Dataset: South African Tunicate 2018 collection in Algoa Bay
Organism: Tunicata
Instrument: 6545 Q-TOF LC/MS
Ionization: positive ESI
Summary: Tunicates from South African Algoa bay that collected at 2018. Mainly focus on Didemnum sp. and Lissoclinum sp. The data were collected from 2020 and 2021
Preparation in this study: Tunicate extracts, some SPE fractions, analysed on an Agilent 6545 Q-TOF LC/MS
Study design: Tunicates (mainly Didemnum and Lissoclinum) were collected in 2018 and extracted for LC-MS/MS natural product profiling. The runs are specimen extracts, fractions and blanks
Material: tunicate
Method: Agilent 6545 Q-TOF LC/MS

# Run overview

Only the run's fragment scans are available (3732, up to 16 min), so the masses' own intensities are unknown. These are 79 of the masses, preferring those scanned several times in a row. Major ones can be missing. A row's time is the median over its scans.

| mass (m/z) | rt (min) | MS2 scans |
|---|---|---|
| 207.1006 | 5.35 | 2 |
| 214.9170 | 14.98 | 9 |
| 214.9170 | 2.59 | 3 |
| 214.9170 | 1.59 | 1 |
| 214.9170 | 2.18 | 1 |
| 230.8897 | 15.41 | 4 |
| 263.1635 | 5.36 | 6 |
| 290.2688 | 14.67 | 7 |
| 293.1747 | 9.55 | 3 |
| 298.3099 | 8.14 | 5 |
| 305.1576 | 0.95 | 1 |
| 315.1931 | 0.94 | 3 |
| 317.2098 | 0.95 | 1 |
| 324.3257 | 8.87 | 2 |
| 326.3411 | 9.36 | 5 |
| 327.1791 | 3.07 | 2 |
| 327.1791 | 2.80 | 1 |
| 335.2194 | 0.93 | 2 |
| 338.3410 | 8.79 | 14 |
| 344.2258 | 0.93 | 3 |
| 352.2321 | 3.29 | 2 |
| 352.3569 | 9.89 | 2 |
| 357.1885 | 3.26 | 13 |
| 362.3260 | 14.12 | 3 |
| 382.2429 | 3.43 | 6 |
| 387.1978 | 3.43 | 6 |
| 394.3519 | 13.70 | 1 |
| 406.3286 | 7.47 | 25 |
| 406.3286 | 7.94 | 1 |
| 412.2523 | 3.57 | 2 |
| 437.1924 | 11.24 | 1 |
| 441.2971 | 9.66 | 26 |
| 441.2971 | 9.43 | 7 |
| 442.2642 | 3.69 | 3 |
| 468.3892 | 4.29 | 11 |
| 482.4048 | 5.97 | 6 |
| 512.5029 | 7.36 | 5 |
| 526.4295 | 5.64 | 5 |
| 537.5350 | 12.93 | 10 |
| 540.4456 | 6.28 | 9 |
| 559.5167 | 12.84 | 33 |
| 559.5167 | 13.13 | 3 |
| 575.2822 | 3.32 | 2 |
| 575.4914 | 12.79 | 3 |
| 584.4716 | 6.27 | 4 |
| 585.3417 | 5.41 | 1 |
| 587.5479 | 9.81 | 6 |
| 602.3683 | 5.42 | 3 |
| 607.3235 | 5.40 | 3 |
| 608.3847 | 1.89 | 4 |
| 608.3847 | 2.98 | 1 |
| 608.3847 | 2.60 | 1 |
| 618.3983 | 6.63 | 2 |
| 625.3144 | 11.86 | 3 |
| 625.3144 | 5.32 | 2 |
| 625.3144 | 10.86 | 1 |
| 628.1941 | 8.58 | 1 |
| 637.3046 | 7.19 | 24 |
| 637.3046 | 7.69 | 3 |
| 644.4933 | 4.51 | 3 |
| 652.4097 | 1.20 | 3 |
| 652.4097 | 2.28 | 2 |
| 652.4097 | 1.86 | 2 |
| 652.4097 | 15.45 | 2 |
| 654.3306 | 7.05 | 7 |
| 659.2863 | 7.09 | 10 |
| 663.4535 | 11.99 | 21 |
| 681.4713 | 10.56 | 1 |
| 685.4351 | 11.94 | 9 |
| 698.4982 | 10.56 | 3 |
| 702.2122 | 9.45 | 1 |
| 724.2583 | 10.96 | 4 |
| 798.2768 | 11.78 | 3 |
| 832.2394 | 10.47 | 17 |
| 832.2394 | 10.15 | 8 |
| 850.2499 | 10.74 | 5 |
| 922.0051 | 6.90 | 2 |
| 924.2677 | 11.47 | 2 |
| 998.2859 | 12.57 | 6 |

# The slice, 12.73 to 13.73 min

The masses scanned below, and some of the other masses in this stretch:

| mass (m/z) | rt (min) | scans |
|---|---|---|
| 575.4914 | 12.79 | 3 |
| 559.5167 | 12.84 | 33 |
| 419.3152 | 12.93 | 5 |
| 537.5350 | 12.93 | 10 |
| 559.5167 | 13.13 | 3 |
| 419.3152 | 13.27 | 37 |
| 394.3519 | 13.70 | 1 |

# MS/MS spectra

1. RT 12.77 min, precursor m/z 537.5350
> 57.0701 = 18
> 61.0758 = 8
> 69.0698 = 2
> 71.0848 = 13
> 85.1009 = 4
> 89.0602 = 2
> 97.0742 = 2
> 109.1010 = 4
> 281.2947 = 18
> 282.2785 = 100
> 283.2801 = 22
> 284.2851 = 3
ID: Composition C34H69N2O2+; not identified further. (p = 1.00).
Assigned peaks: 57.0701 C4H9+; 61.0758 C2H9N2+; 71.0848 C5H11+; 281.2947 C18H37N2+; 282.2785 C18H36NO+

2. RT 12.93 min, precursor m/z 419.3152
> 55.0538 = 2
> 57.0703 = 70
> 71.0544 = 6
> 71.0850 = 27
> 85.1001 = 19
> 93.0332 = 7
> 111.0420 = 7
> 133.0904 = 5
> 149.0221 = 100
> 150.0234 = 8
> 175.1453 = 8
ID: [M+H]+ of Diisononyl phthalate (C26H42O4); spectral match. CC(C)CCCCCCOC(=O)c1ccccc1C(=O)OCCCCCCC(C)C Ambiguous: Maxacalcitol (C=C1C(=CC=C2CCCC3(C)C2CCC3C(C)OCCC(C)(C)O)CC(O)CC1O) fits too.
Assigned peaks: 57.0703 C4H9+; 71.0850 C5H11+; 93.0332 C6H5O+

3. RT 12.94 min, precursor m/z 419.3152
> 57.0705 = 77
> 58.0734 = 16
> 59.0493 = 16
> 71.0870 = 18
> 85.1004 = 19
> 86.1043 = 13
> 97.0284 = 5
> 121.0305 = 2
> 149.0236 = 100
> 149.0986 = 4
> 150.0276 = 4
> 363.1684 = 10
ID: C26H42O4, [M+H]+: Diisononyl phthalate or an isomer (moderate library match). CC(C)CCCCCCOC(=O)c1ccccc1C(=O)OCCCCCCC(C)C.
Assigned peaks: 57.0705 C4H9+; 85.1004 C6H13+; 149.0236 C8H5O3+

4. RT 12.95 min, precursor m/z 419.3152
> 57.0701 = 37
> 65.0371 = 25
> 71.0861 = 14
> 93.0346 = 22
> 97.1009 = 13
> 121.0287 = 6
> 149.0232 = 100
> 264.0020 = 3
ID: C26H42O4, seen as [M+H]+. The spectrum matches Diisononyl phthalate, CC(C)CCCCCCOC(=O)c1ccccc1C(=O)OCCCCCCC(C)C (MSI level 2). Isomers are not excluded.
Assigned peaks: 57.0701 C4H9+; 71.0861 C5H11+; 121.0287 C7H5O2+; 149.0232 C8H5O3+

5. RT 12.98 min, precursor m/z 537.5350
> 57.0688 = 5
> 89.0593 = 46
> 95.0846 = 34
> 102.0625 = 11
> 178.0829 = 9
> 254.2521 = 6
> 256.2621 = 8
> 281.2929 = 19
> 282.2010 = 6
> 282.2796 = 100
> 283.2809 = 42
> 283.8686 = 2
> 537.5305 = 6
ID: Composition C34H69N2O2+; not identified further. (p = 1.00).
Assigned peaks: 95.0846 C7H11+; 256.2621 C16H34NO+; 282.2796 C18H36NO+; 537.5305 C34H69N2O2+ precursor

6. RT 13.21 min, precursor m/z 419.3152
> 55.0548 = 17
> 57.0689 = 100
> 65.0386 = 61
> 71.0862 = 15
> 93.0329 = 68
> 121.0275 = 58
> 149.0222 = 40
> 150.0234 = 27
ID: Neutral formula C26H42O4 ([M+H]+); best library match Diisononyl phthalate, SMILES CC(C)CCCCCCOC(=O)c1ccccc1C(=O)OCCCCCCC(C)C. A positional isomer or stereoisomer could give the same spectrum.
Assigned peaks: 57.0689 C4H9+; 65.0386 C5H5+; 71.0862 C5H11+; 93.0329 C6H5O+; 121.0275 C7H5O2+

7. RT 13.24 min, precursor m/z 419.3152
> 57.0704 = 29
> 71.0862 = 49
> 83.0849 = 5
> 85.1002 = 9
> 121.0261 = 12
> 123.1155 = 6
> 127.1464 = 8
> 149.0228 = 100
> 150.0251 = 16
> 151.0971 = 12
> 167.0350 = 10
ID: Tentative: Diisononyl phthalate (C26H42O4, [M+H]+), CC(C)CCCCCCOC(=O)c1ccccc1C(=O)OCCCCCCC(C)C, or a close isomer. Could also be Maxacalcitol (C=C1C(=CC=C2CCCC3(C)C2CCC3C(C)OCCC(C)(C)O)CC(O)CC1O).
Assigned peaks: 57.0704 C4H9+; 71.0862 C5H11+; 85.1002 C6H13+; 149.0228 C8H5O3+

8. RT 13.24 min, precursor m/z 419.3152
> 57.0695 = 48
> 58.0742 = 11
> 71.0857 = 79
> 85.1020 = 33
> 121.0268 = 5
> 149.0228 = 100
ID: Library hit: Diisononyl phthalate; C26H42O4; [M+H]+; CC(C)CCCCCCOC(=O)c1ccccc1C(=O)OCCCCCCC(C)C. The isomer Maxacalcitol (C=C1C(=CC=C2CCCC3(C)C2CCC3C(C)OCCC(C)(C)O)CC(O)CC1O) fits about as well.
Assigned peaks: 57.0695 C4H9+; 71.0857 C5H11+; 85.1020 C6H13+; 149.0228 C8H5O3+

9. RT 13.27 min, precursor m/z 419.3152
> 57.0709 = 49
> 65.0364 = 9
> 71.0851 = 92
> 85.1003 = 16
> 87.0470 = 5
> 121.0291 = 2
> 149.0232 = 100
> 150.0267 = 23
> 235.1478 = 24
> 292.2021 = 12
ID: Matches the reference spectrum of Diisononyl phthalate. Formula C26H42O4, ion [M+H]+, structure CC(C)CCCCCCOC(=O)c1ccccc1C(=O)OCCCCCCC(C)C. No standard was run, so an isomer is possible.
Assigned peaks: 71.0851 C5H11+; 85.1003 C6H13+; 149.0232 C8H5O3+

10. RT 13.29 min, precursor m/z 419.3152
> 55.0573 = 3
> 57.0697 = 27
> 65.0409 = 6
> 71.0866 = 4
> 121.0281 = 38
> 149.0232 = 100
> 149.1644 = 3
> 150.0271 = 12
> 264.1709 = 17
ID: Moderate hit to Diisononyl phthalate, C(C)(C)CCCCCCOC(=O)c1ccccc1C(=O)OCCCCCCC(C)C; C26H42O4 as [M+H]+. The formula is firmer than the structure.
Assigned peaks: 57.0697 C4H9+; 121.0281 C7H5O2+; 149.0232 C8H5O3+

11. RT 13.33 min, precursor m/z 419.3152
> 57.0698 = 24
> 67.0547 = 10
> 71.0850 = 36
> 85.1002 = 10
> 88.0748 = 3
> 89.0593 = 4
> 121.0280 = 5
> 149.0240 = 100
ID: Diisononyl phthalate, C26H42O4, [M+H]+, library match (level 2). SMILES CC(C)CCCCCCOC(=O)c1ccccc1C(=O)OCCCCCCC(C)C Regioisomers cannot be ruled out by MS2.
Assigned peaks: 57.0698 C4H9+; 71.0850 C5H11+; 85.1002 C6H13+; 121.0280 C7H5O2+; 149.0240 C8H5O3+

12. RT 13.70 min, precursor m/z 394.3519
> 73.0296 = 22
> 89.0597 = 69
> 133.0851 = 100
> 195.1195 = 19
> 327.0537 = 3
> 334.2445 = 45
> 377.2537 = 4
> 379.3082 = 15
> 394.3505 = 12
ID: Best ion formula, uncertain: C21H48NO5+. This spectrum alone may not be enough to confirm it. (p = 0.53)

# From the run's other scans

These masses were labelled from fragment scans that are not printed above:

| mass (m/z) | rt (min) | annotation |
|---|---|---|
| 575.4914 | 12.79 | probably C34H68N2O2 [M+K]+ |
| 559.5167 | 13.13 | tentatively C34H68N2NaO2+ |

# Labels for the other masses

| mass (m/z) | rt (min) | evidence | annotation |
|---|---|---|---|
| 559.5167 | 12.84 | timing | probably [M+Na]+ of the molecule that gives 575.4914 (C34H68N2O2) |
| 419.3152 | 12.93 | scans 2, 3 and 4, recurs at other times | putatively Diisononyl phthalate or an isomer, C26H42O4 [M+H]+, usually a lab contaminant (perhaps background, or a peak's tail) |
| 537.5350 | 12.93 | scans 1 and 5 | C34H69N2O2+ |
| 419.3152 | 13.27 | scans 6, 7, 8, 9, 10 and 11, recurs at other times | putatively Diisononyl phthalate or an isomer, C26H42O4 [M+H]+, usually a lab contaminant (perhaps background, or a peak's tail) |
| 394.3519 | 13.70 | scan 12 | tentatively C21H48NO5+ |

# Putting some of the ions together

- At 12.79 min, 2 masses probably come from one molecule, C34H68N2O2: 575.4914 [M+K]+ and 559.5167 [M+Na]+.